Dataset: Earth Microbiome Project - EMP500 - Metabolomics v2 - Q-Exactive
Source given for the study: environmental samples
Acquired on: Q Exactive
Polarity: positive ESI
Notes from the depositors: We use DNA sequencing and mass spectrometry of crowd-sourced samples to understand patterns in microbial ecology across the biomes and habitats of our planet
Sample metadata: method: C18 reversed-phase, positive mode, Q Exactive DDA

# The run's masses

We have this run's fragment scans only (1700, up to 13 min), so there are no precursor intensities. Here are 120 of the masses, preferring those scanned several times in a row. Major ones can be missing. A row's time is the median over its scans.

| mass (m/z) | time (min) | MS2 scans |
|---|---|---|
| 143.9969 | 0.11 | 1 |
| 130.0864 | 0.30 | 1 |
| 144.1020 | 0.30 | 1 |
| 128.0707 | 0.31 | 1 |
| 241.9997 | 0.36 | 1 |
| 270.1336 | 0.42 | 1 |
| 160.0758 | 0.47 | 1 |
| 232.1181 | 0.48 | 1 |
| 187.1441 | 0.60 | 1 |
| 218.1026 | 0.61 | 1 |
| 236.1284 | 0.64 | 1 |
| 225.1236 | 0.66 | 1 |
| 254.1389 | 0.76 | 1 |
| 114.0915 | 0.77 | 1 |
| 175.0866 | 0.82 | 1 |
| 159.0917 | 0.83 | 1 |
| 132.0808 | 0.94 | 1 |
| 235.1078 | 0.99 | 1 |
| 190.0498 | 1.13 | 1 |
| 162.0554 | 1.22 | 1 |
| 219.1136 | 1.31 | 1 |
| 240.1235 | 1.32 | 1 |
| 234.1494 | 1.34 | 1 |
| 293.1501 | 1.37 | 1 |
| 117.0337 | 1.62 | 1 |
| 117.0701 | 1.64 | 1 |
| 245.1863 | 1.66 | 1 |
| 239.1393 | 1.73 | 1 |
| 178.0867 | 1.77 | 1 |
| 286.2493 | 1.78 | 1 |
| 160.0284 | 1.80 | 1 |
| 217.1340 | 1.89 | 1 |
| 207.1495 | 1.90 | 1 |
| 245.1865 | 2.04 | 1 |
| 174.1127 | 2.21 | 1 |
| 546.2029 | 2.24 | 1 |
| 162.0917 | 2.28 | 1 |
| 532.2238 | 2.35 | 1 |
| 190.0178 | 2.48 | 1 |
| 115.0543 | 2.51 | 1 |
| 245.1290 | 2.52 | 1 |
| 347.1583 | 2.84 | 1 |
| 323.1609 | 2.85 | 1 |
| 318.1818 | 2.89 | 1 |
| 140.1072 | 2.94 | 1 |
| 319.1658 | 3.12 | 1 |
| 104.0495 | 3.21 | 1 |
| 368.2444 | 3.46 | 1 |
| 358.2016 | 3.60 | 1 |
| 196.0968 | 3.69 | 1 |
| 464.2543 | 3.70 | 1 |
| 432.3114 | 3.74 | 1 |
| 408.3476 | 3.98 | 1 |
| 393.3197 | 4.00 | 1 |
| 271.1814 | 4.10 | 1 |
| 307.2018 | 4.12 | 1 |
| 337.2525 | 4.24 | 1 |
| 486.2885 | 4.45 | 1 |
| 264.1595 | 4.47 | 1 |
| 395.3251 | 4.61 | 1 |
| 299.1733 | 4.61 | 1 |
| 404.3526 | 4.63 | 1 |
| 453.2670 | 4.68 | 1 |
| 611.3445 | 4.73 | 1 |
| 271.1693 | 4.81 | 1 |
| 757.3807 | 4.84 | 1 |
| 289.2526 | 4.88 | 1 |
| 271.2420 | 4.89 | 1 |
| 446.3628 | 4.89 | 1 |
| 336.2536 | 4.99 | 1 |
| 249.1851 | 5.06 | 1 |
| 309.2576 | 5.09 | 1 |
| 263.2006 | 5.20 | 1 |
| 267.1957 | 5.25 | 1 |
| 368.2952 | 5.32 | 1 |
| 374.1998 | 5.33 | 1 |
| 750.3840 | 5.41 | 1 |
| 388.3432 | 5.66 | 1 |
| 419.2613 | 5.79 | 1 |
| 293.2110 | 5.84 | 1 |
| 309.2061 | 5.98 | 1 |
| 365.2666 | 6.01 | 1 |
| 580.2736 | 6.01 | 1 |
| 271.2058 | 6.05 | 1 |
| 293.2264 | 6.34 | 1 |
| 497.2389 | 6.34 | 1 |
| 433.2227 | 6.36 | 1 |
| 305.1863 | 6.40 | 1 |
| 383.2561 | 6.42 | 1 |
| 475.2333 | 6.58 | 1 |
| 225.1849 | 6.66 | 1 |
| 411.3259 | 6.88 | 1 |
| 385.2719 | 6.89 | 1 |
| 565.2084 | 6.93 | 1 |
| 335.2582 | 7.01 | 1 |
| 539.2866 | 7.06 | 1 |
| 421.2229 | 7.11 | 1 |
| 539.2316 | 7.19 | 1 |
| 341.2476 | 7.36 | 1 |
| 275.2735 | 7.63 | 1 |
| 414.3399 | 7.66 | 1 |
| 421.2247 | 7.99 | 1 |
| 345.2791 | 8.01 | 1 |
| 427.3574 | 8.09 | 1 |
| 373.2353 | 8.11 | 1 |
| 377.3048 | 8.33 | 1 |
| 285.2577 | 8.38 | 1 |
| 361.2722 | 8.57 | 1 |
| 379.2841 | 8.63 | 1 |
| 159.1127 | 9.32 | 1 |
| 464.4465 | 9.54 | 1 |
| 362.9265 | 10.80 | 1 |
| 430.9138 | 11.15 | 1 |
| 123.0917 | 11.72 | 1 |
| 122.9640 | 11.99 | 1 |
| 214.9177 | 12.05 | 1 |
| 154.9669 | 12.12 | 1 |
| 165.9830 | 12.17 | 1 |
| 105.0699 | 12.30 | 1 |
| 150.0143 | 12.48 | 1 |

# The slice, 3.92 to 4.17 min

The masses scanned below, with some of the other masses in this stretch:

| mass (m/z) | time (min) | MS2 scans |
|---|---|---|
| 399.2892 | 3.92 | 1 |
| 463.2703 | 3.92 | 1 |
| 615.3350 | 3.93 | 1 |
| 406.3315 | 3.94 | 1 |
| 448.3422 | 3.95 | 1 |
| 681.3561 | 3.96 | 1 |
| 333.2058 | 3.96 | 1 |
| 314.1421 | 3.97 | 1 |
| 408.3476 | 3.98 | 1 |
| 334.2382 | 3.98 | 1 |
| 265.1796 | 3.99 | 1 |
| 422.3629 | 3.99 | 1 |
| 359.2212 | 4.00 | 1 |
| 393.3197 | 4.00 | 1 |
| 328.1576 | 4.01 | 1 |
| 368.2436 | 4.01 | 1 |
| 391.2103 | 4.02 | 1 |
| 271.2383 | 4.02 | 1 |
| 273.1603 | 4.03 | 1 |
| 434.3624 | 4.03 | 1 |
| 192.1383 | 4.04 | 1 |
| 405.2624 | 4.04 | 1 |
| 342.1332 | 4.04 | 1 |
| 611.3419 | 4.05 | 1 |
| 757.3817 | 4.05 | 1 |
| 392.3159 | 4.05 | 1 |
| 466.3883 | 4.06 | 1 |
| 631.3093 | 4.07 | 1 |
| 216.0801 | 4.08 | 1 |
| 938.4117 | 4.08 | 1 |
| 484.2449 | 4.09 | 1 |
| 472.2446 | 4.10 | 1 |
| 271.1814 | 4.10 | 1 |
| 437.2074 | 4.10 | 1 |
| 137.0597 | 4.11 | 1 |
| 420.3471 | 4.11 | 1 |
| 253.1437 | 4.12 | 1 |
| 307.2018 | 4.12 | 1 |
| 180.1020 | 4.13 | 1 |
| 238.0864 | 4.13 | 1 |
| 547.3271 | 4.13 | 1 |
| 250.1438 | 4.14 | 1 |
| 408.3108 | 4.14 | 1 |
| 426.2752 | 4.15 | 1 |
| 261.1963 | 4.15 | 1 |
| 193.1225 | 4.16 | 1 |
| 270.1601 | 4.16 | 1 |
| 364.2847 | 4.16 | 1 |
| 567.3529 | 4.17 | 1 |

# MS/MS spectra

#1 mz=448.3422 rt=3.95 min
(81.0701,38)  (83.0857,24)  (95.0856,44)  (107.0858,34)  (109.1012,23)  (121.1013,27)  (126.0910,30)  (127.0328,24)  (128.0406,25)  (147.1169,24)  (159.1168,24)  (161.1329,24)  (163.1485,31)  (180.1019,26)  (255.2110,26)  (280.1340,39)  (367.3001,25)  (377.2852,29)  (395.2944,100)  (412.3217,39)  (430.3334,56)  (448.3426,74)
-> Ion formula C27H46NO4+; adduct and structure open. (p = 0.99). Likely class: Steroids and steroid derivatives.
Annotated peaks: 448.3426 = precursor; 412.3217 = C27H42NO2+ (2 H2O lost); 395.2944 = C27H39O2+ (2 H2O + NH3 lost); 377.2852 = C27H37O+; 367.3001 = C26H39O+; 255.2110 = C19H27+; 180.1019 = C10H14NO2+; 163.1485 = C12H19+; 161.1329 = C12H17+; 159.1168 = C12H15+; 147.1169 = C11H15+; 126.0910 = C7H12NO+; 109.1012 = C8H13+; 107.0858 = C8H11+; 95.0856 = C7H11+; 83.0857 = C6H11+; 81.0701 = C6H9+

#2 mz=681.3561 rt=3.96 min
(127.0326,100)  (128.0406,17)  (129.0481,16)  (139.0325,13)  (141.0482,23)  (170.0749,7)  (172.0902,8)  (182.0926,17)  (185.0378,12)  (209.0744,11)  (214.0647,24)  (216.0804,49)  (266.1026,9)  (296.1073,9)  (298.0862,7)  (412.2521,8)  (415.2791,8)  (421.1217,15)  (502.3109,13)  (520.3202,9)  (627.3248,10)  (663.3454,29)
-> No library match. Formula: undetermined. Neutral losses: H2O to 663.3454, 3 H2O to 627.3248.

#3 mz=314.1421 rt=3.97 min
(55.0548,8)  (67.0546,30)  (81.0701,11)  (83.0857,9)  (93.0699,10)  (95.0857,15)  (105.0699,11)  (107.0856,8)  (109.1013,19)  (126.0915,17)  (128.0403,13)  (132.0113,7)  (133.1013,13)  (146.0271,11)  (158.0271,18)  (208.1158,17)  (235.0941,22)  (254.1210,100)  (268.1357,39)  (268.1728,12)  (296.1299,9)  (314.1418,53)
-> C15H24NO4S+; most likely C15H23NO4S as [M+H]+. No structure assigned. (p = 0.85).
Annotated peaks: 314.1418 = precursor; 268.1357 = C14H22NO2S+ (CH2O2 lost); 254.1210 = C13H20NO2S+ (C2H4O2 lost); 208.1158 = C12H18NS+; 158.0271 = C6H8NO2S+; 146.0271 = C5H8NO2S+; 133.1013 = C10H13+; 132.0113 = C4H6NO2S+; 126.0915 = C7H12NO+; 109.1013 = C8H13+; 107.0856 = C8H11+; 105.0699 = C8H9+; 95.0857 = C7H11+; 93.0699 = C7H9+; 83.0857 = C6H11+; 81.0701 = C6H9+; 67.0546 = C5H7+; 55.0548 = C4H7+

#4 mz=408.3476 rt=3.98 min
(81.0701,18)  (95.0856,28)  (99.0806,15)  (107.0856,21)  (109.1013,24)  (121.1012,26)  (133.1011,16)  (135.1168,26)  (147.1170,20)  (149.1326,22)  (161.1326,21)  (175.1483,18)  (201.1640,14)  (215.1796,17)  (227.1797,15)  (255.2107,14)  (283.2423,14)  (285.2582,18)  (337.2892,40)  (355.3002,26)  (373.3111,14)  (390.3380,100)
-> Ion formula C25H46NO3+; adduct and structure open. (p = 0.99). Likely class: Steroids and steroid derivatives.
Annotated peaks: 390.3380 = C25H44NO2+ (H2O lost); 373.3111 = C25H41O2+ (H2O + NH3 lost); 355.3002 = C25H39O+ (2 H2O + NH3 lost); 337.2892 = C25H37+; 215.1796 = C16H23+; 201.1640 = C15H21+; 175.1483 = C13H19+; 161.1326 = C12H17+; 149.1326 = C11H17+; 147.1170 = C11H15+; 135.1168 = C10H15+; 133.1011 = C10H13+; 109.1013 = C8H13+; 107.0856 = C8H11+; 99.0806 = C6H11O+; 95.0856 = C7H11+; 81.0701 = C6H9+

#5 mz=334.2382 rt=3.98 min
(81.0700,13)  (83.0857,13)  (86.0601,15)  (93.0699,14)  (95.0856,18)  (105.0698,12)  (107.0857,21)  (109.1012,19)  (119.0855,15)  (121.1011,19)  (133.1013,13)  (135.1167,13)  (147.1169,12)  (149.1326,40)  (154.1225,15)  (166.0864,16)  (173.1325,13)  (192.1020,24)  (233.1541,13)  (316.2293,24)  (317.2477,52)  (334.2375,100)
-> C20H32NO3+; most likely C20H31NO3 as [M+H]+. No structure assigned. (p = 0.70).
Candidates for C20H31NO3 [M+H]+, with the chance of each: CC12CCC3C(CCC4C(C)(C(=O)O)CCCC34C)(CC1=NO)C2, p=0.05; CC12CCC3C(CCC4C(C)(C(=O)O)CCCC34C)(CC(=O)N1)C2, p=0.04; CC1CC2NC(=O)CCC2(C)C2CCC3(C)C(C(=O)O)CCC3C12, p=0.03; none of these, p=0.88
Annotated peaks: 334.2375 = precursor; 233.1541 = C15H21O2+; 192.1020 = C11H14NO2+; 173.1325 = C13H17+; 166.0864 = C9H12NO2+; 154.1225 = C9H16NO+; 149.1326 = C11H17+; 147.1169 = C11H15+; 135.1167 = C10H15+; 133.1013 = C10H13+; 119.0855 = C9H11+; 109.1012 = C8H13+; 107.0857 = C8H11+; 105.0698 = C8H9+; 95.0856 = C7H11+; 93.0699 = C7H9+; 86.0601 = C4H8NO+; 83.0857 = C6H11+; 81.0700 = C6H9+

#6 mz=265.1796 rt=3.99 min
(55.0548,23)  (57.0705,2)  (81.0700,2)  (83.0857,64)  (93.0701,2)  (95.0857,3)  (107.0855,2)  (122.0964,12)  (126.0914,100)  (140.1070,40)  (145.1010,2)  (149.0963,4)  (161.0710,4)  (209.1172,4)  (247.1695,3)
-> Tentative composition C16H25O3+. Some main peaks are unassigned, so the spectrum may be mixed.

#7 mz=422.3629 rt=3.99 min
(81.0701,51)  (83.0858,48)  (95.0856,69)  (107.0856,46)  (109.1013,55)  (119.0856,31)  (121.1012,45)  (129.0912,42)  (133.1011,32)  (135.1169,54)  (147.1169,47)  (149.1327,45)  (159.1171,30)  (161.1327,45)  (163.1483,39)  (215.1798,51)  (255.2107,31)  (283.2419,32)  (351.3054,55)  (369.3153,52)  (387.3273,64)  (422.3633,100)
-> Ion formula C26H48NO3+; adduct and structure open. (p = 0.96). Likely class: Steroids and steroid derivatives.
Annotated peaks: 422.3633 = precursor; 369.3153 = C26H41O+ (2 H2O + NH3 lost); 351.3054 = C26H39+; 215.1798 = C16H23+; 163.1483 = C12H19+; 161.1327 = C12H17+; 159.1171 = C12H15+; 149.1327 = C11H17+; 147.1169 = C11H15+; 135.1169 = C10H15+; 133.1011 = C10H13+; 129.0912 = C7H13O2+; 119.0856 = C9H11+; 109.1013 = C8H13+; 107.0856 = C8H11+; 95.0856 = C7H11+; 83.0858 = C6H11+; 81.0701 = C6H9+

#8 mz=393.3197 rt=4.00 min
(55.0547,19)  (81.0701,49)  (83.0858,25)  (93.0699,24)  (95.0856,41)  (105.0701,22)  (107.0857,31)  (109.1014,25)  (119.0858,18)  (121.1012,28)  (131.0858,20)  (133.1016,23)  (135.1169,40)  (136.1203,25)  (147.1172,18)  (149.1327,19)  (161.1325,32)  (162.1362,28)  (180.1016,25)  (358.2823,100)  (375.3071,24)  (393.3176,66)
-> Tentative composition C24H42NO3+. What was isolated is the M+1 isotope of that ion. (p = 0.81)

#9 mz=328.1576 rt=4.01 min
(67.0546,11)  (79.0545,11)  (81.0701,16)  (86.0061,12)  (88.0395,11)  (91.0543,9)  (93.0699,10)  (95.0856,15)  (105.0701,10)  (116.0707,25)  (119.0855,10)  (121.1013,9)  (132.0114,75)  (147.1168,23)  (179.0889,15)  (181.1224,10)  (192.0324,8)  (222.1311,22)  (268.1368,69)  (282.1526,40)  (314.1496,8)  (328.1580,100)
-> Tentative composition C16H26NO4S+. (p = 0.86).
Annotated peaks: 328.1580 = precursor; 282.1526 = C15H24NO2S+ (CH2O2 lost); 268.1368 = C14H22NO2S+ (C2H4O2 lost); 222.1311 = C13H20NS+; 192.0324 = C6H10NO4S+; 181.1224 = C11H17O2+; 179.0889 = C11H15S+; 147.1168 = C11H15+; 132.0114 = C4H6NO2S+; 119.0855 = C9H11+; 116.0707 = C5H10NO2+; 105.0701 = C8H9+; 95.0856 = C7H11+; 93.0699 = C7H9+; 91.0543 = C7H7+; 88.0395 = C3H6NO2+; 86.0061 = C3H4NS+; 81.0701 = C6H9+; 79.0545 = C6H7+; 67.0546 = C5H7+

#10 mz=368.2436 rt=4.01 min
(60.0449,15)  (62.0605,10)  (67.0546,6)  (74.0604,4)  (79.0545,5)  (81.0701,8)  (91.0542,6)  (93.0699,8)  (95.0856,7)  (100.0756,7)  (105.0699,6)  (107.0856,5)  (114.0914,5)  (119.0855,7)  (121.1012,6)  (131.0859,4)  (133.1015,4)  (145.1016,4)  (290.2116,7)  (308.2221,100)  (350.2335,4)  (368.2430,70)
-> Ion formula C20H34NO5+; adduct and structure open. (p = 0.99).
Annotated peaks: 368.2430 = precursor; 350.2335 = C20H32NO4+ (H2O lost); 308.2221 = C18H30NO3+ (C2H4O2 lost); 290.2116 = C18H28NO2+ (C2H6O3 lost); 145.1016 = C11H13+; 119.0855 = C9H11+; 114.0914 = C6H12NO+; 107.0856 = C8H11+; 105.0699 = C8H9+; 100.0756 = C5H10NO+; 95.0856 = C7H11+; 93.0699 = C7H9+; 91.0542 = C7H7+; 81.0701 = C6H9+; 79.0545 = C6H7+; 67.0546 = C5H7+; 62.0605 = C2H8NO+; 60.0449 = C2H6NO+

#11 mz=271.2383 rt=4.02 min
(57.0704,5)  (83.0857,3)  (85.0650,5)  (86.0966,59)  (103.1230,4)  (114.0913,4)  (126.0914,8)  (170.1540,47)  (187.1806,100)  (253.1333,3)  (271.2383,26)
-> C15H31N2O2+; most likely C15H30N2O2 as [M+H]+. No structure assigned. (p = 0.99).
Candidates for C15H30N2O2 [M+H]+, with the chance of each: N-[5-(pentanoylamino)pentyl]pentanamide, CCCCC(=O)NCCCCCNC(=O)CCCC, p=0.40; 3-methyl-N-[5-(3-methylbutanoylamino)pentyl]butanamide, CC(C)CC(=O)NCCCCCNC(=O)CC(C)C, p=0.15; none of these, p=0.45
Annotated peaks: 271.2383 = precursor; 187.1806 = C10H23N2O+ (C5H8O lost); 170.1540 = C10H20NO+; 126.0914 = C7H12NO+; 103.1230 = C5H15N2+; 86.0966 = C5H12N+; 85.0650 = C5H9O+; 57.0704 = C4H9+

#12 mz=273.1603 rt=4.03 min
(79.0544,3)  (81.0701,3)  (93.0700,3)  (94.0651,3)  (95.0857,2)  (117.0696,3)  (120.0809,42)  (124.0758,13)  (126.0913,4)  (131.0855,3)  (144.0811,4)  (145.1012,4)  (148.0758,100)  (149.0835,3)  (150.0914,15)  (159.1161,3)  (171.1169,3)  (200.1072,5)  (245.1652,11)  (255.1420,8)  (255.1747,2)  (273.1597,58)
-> Tentative composition C16H21N2O2+. This ion alone may not settle the call. (p = 0.73).
Annotated peaks: 273.1597 = precursor; 245.1652 = C15H21N2O+ (CO lost); 200.1072 = C13H14NO+ (C3H7NO lost); 150.0914 = C9H12NO+; 148.0758 = C9H10NO+; 124.0758 = C7H10NO+; 120.0809 = C8H10N+

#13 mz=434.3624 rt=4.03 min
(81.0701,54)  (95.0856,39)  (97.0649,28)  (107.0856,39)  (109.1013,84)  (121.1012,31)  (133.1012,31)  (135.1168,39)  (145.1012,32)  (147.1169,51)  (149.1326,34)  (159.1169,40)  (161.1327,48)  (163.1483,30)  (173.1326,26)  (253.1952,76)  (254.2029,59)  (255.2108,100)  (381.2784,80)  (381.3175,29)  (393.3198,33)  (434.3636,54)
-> Tentative composition C27H48NO3+. This scan alone may not settle the call. (p = 0.82).
Annotated peaks: 434.3636 = precursor; 173.1326 = C13H17+; 163.1483 = C12H19+; 161.1327 = C12H17+; 159.1169 = C12H15+; 149.1326 = C11H17+; 147.1169 = C11H15+; 145.1012 = C11H13+; 135.1168 = C10H15+; 133.1012 = C10H13+; 109.1013 = C8H13+; 107.0856 = C8H11+; 97.0649 = C6H9O+; 95.0856 = C7H11+; 81.0701 = C6H9+

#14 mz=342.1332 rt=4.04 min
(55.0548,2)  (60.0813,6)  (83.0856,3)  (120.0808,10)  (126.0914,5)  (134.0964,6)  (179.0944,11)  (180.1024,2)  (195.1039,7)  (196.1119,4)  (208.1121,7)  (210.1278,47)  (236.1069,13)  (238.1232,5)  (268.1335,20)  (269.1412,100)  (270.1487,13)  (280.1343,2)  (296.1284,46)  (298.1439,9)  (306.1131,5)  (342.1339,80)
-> The ion is best explained as C19H20NO5+.
Annotated peaks: 342.1339 = precursor; 306.1131 = C19H16NO3+ (2 H2O lost); 298.1439 = C18H20NO3+ (CO2 lost); 296.1284 = C18H18NO3+ (CH2O2 lost); 270.1487 = C17H20NO2+ (C2O3 lost); 269.1412 = C17H19NO2+•; 268.1335 = C17H18NO2+ (C2H2O3 lost); 238.1232 = C16H16NO+; 236.1069 = C16H14NO+; 210.1278 = C15H16N+; 208.1121 = C15H14N+; 179.0944 = C10H13NO2+•; 134.0964 = C9H12N+; 126.0914 = C7H12NO+; 120.0808 = C8H10N+; 60.0813 = C3H10N+

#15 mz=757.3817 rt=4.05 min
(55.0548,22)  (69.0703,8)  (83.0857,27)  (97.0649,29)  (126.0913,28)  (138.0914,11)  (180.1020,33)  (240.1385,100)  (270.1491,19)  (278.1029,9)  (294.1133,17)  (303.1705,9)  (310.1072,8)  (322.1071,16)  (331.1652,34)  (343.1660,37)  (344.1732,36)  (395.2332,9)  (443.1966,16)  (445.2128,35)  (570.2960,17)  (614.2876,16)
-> Tentative composition C42H53N4O9+. (p = 0.53).
Annotated peaks: 570.2960 = C34H40N3O5+; 445.2128 = C27H29N2O4+; 443.1966 = C27H27N2O4+; 395.2332 = C24H31N2O3+; 344.1732 = C19H24N2O4+•; 343.1660 = C19H23N2O4+; 331.1652 = C18H23N2O4+; 322.1071 = C19H16NO4+; 310.1072 = C18H16NO4+; 303.1705 = C17H23N2O3+; 294.1133 = C18H16NO3+; 278.1029 = C14H16NO5+; 270.1491 = C17H20NO2+; 240.1385 = C16H18NO+; 180.1020 = C10H14NO2+; 138.0914 = C8H12NO+; 126.0913 = C7H12NO+; 97.0649 = C6H9O+; 83.0857 = C6H11+; 69.0703 = C5H9+; 55.0548 = C4H7+

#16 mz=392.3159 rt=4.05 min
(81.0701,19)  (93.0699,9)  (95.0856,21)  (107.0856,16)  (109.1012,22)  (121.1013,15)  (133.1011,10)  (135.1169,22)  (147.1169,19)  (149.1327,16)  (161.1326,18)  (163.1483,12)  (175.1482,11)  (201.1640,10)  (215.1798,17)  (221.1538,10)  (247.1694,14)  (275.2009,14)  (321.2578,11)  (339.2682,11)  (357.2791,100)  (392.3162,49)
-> Ion formula C24H42NO3+; adduct and structure open. (p = 1.00). Likely class: Steroids and steroid derivatives.
Annotated peaks: 392.3162 = precursor; 357.2791 = C24H37O2+ (H2O + NH3 lost); 339.2682 = C24H35O+ (2 H2O + NH3 lost); 321.2578 = C24H33+; 275.2009 = C18H27O2+; 247.1694 = C16H23O2+; 221.1538 = C14H21O2+; 215.1798 = C16H23+; 201.1640 = C15H21+; 175.1482 = C13H19+; 163.1483 = C12H19+; 161.1326 = C12H17+; 149.1327 = C11H17+; 147.1169 = C11H15+; 135.1169 = C10H15+; 133.1011 = C10H13+; 109.1012 = C8H13+; 107.0856 = C8H11+; 95.0856 = C7H11+; 93.0699 = C7H9+; 81.0701 = C6H9+

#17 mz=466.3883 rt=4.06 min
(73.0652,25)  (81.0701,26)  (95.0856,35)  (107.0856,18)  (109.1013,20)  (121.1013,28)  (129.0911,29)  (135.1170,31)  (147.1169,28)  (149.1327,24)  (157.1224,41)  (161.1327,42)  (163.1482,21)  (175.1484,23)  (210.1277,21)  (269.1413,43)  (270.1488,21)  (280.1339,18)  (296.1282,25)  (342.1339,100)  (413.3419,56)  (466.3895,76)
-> Ion formula C28H52NO4+; adduct and structure open. (p = 0.94).
Annotated peaks: 466.3895 = precursor; 413.3419 = C28H45O2+ (2 H2O + NH3 lost); 210.1277 = C15H16N+; 175.1484 = C13H19+; 163.1482 = C12H19+; 161.1327 = C12H17+; 157.1224 = C9H17O2+; 149.1327 = C11H17+; 147.1169 = C11H15+; 135.1170 = C10H15+; 129.0911 = C7H13O2+; 109.1013 = C8H13+; 107.0856 = C8H11+; 95.0856 = C7H11+; 81.0701 = C6H9+; 73.0652 = C4H9O+

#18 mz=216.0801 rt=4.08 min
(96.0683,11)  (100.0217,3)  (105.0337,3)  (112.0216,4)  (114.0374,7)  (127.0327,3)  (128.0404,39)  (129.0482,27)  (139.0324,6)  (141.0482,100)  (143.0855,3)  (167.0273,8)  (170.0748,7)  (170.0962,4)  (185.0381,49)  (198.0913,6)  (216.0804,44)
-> Tentatively Ovothiol B, CNC(Cc1c(S)ncn1C)C(=O)O (C8H13N3O2S, [M+H]+). (p = 0.56). Likely class: Carboxylic acids and derivatives.
Candidates for C8H13N3O2S [M+H]+, with the chance of each: Ovothiol B, CNC(Cc1c(S)ncn1C)C(=O)O, p=0.56; none of these, p=0.44
Annotated peaks: 216.0804 = precursor; 185.0381 = C7H9N2O2S+ (CH5N lost); 170.0748 = C7H12N3S+ (CH2O2 lost); 167.0273 = C7H7N2OS+; 141.0482 = C6H9N2S+ (C2H5NO2 lost); 139.0324 = C6H7N2S+ (C2H7NO2 lost); 129.0482 = C5H9N2S+ (C3H5NO2 lost); 114.0374 = C5H8NS+

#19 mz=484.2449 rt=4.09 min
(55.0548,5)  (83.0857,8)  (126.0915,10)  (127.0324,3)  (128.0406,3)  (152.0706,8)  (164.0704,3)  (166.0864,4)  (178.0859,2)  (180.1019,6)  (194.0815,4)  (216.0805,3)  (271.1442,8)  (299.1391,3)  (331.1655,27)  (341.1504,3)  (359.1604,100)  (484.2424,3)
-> Ion formula C26H34N3O6+; adduct and structure open. (p = 0.98). Likely class: Tetrapyrroles and derivatives.
Annotated peaks: 484.2424 = precursor; 359.1604 = C19H23N2O5+; 331.1655 = C18H23N2O4+; 271.1442 = C16H19N2O2+; 194.0815 = C10H12NO3+; 180.1019 = C10H14NO2+; 152.0706 = C8H10NO2+; 126.0915 = C7H12NO+; 83.0857 = C6H11+; 55.0548 = C4H7+

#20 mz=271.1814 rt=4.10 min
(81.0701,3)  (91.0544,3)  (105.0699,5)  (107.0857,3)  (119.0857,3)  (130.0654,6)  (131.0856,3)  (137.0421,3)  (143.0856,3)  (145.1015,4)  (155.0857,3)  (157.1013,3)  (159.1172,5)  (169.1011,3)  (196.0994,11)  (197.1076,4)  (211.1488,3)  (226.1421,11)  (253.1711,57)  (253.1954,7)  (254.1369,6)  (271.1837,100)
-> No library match. Formula: undetermined. Neutral losses: H2O to 253.1711. By mass alone: 169.1011 C13H13+, 159.1172 C12H15+, 157.1013 C12H13+, 145.1015 C11H13+, 143.0856 C11H11+, 131.0856 C10H11+, 130.0654 C9H8N+, 119.0857 C9H11+, 105.0699 C8H9+, 91.0544 C7H7+, 81.0701 C6H9+.

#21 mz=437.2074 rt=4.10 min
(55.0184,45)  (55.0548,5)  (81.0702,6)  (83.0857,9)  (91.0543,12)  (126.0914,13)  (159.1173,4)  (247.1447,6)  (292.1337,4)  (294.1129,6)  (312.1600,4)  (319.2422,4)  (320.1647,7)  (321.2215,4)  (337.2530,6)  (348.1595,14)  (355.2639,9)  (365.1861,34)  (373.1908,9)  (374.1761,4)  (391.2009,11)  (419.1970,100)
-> Ion formula C25H29N2O5+; adduct and structure open. (p = 0.99).
Annotated peaks: 419.1970 = C25H27N2O4+ (H2O lost); 391.2009 = C24H27N2O3+ (CH2O2 lost); 374.1761 = C24H24NO3+ (CH5NO2 lost); 373.1908 = C24H25N2O2+ (CH2O2 + H2O lost); 365.1861 = C22H25N2O3+ (C3H4O2 lost); 348.1595 = C22H22NO3+ (C3H7NO2 lost); 321.2215 = C23H29O+; 320.1647 = C21H22NO2+; 312.1600 = C19H22NO3+; 294.1129 = C18H16NO3+; 292.1337 = C19H18NO2+; 247.1447 = C14H19N2O2+; 159.1173 = C12H15+; 126.0914 = C7H12NO+; 91.0543 = C7H7+; 83.0857 = C6H11+; 81.0702 = C6H9+; 55.0548 = C4H7+; 55.0184 = C3H3O+

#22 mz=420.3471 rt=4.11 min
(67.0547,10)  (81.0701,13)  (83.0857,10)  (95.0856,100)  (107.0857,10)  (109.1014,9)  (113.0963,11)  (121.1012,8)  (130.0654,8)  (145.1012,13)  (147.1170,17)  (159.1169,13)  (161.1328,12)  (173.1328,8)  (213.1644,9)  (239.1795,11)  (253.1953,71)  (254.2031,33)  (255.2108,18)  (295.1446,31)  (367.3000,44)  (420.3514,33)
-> Tentative composition C26H46NO3+. (p = 0.83). Likely class: Steroids and steroid derivatives.
Annotated peaks: 420.3514 = precursor; 367.3000 = C26H39O+ (2 H2O + NH3 lost); 213.1644 = C16H21+; 173.1328 = C13H17+; 161.1328 = C12H17+; 159.1169 = C12H15+; 147.1170 = C11H15+; 145.1012 = C11H13+; 130.0654 = C9H8N+; 113.0963 = C7H13O+; 109.1014 = C8H13+; 107.0857 = C8H11+; 95.0856 = C7H11+; 83.0857 = C6H11+; 81.0701 = C6H9+; 67.0547 = C5H7+

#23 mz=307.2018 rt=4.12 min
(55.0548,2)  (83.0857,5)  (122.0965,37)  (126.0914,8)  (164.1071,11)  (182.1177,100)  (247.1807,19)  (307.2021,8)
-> Tentative composition C17H27N2O3+. (p = 0.51).
Annotated peaks: 307.2021 = precursor; 247.1807 = C15H23N2O+ (C2H4O2 lost); 182.1177 = C10H16NO2+; 164.1071 = C10H14NO+; 126.0914 = C7H12NO+; 122.0965 = C8H12N+; 83.0857 = C6H11+

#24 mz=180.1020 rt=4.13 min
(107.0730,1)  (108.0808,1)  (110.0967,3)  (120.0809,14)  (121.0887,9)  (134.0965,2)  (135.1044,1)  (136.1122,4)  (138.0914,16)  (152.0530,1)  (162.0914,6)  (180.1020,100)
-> Ion formula C10H14NO2+; adduct and structure open. (p = 0.99).
Annotated peaks: 180.1020 = precursor; 162.0914 = C10H12NO+ (H2O lost); 138.0914 = C8H12NO+ (C2H2O lost); 136.1122 = C9H14N+ (CO2 lost); 134.0965 = C9H12N+ (CH2O2 lost); 120.0809 = C8H10N+ (C2H4O2 lost); 110.0967 = C7H12N+ (C3H2O2 lost); 108.0808 = C7H10N+ (C3H4O2 lost)

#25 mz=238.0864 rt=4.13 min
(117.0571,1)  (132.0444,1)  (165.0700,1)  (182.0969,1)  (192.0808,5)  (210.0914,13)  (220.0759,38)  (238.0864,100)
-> C15H12NO2+; most likely C15H11NO2 as [M+H]+. No structure assigned. (p = 0.94).
Candidates for C15H11NO2 [M+H]+, with the chance of each: 3-[(2-hydroxyphenyl)methylidene]-1H-indol-2-one, O=C1Nc2ccccc2C1=Cc1ccccc1O, p=0.10; 3-[(4-hydroxyphenyl)methylidene]-1H-indol-2-one, O=C1Nc2ccccc2C1=Cc1ccc(O)cc1, p=0.07; 2-[(2-hydroxyphenyl)methylidene]-1H-indol-3-one, O=C1C(=Cc2ccccc2O)Nc2ccccc21, p=0.04; none of these, p=0.79
Annotated peaks: 238.0864 = precursor; 220.0759 = C15H10NO+ (H2O lost); 210.0914 = C14H12NO+ (CO lost); 192.0808 = C14H10N+ (CH2O2 lost)

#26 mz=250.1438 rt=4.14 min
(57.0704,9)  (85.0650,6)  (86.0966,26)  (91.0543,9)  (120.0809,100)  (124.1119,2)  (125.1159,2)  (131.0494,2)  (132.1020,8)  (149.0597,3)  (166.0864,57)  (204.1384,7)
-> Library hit: 2-pentanamido-3-phenylpropanoic acid; C14H19NO3; [M+H]+; CCCCC(=O)NC(Cc1ccccc1)C(=O)O.
Annotated peaks: 204.1384 = C13H18NO+ (CH2O2 lost); 166.0864 = C9H12NO2+ (*NC(Cc1ccccc1)C(=O)O); 149.0597 = C9H9O2+ (*C(Cc1ccccc1)C(=O)O); 132.1020 = C6H14NO2+; 131.0494 = C9H7O+; 120.0809 = C8H10N+ phenylalanine immonium; 91.0543 = C7H7+ benzyl/tropylium; 86.0966 = C5H12N+; 85.0650 = C5H9O+ (*C(=O)CCCC); 57.0704 = C4H9+ (*CCCC)

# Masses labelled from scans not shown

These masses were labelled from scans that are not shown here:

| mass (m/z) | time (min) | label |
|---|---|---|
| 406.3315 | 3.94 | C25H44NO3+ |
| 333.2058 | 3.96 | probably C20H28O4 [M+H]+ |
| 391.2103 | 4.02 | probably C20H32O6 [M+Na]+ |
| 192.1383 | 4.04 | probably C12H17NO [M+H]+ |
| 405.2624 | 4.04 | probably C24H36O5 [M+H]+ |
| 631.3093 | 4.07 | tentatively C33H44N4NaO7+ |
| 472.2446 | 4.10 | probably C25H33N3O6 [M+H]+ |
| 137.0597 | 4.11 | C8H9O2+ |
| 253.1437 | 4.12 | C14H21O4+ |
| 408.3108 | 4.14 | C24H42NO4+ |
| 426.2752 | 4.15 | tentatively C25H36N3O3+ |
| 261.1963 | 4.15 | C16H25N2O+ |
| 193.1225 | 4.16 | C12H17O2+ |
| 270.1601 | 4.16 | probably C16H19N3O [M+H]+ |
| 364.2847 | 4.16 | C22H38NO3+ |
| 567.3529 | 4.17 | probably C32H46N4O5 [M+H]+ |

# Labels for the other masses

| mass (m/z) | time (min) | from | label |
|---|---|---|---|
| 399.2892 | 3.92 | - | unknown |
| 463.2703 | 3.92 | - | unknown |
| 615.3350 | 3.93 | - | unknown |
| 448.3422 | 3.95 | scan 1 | C27H46NO4+ |
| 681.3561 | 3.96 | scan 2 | unknown |
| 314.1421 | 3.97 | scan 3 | probably C15H23NO4S [M+H]+ |
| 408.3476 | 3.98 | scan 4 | C25H46NO3+ |
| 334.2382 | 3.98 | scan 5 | probably C20H31NO3 [M+H]+ |
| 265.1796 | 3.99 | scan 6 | tentatively C16H25O3+ (the spectrum may be mixed) |
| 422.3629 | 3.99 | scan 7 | C26H48NO3+ |
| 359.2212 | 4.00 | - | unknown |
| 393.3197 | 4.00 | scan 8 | perhaps an isotope peak of C24H42NO3+ |
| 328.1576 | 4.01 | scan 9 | tentatively C16H26NO4S+ |
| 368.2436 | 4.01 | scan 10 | C20H34NO5+ |
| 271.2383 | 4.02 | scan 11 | probably C15H30N2O2 [M+H]+ |
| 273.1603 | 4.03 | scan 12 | tentatively C16H21N2O2+ |
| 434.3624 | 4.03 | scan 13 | tentatively C27H48NO3+ |
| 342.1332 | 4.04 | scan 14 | C19H20NO5+ |
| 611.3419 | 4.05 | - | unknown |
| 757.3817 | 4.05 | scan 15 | tentatively C42H53N4O9+ |
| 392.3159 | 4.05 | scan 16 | C24H42NO3+ |
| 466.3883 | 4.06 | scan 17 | C28H52NO4+ |
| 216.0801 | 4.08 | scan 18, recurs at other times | tentatively Ovothiol B, C8H13N3O2S [M+H]+ (perhaps background, or a peak's tail) |
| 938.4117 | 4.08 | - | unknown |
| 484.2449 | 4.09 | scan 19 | C26H34N3O6+ |
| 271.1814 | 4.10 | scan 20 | unknown |
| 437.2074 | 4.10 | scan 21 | C25H29N2O5+ |
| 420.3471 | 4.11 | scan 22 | tentatively C26H46NO3+ |
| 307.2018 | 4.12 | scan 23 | tentatively C17H27N2O3+ |
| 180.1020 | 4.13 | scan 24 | C10H14NO2+ |
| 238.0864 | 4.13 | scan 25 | probably C15H11NO2 [M+H]+ |
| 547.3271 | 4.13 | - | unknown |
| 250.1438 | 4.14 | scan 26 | putatively 2-pentanamido-3-phenylpropanoic acid, C14H19NO3 [M+H]+ |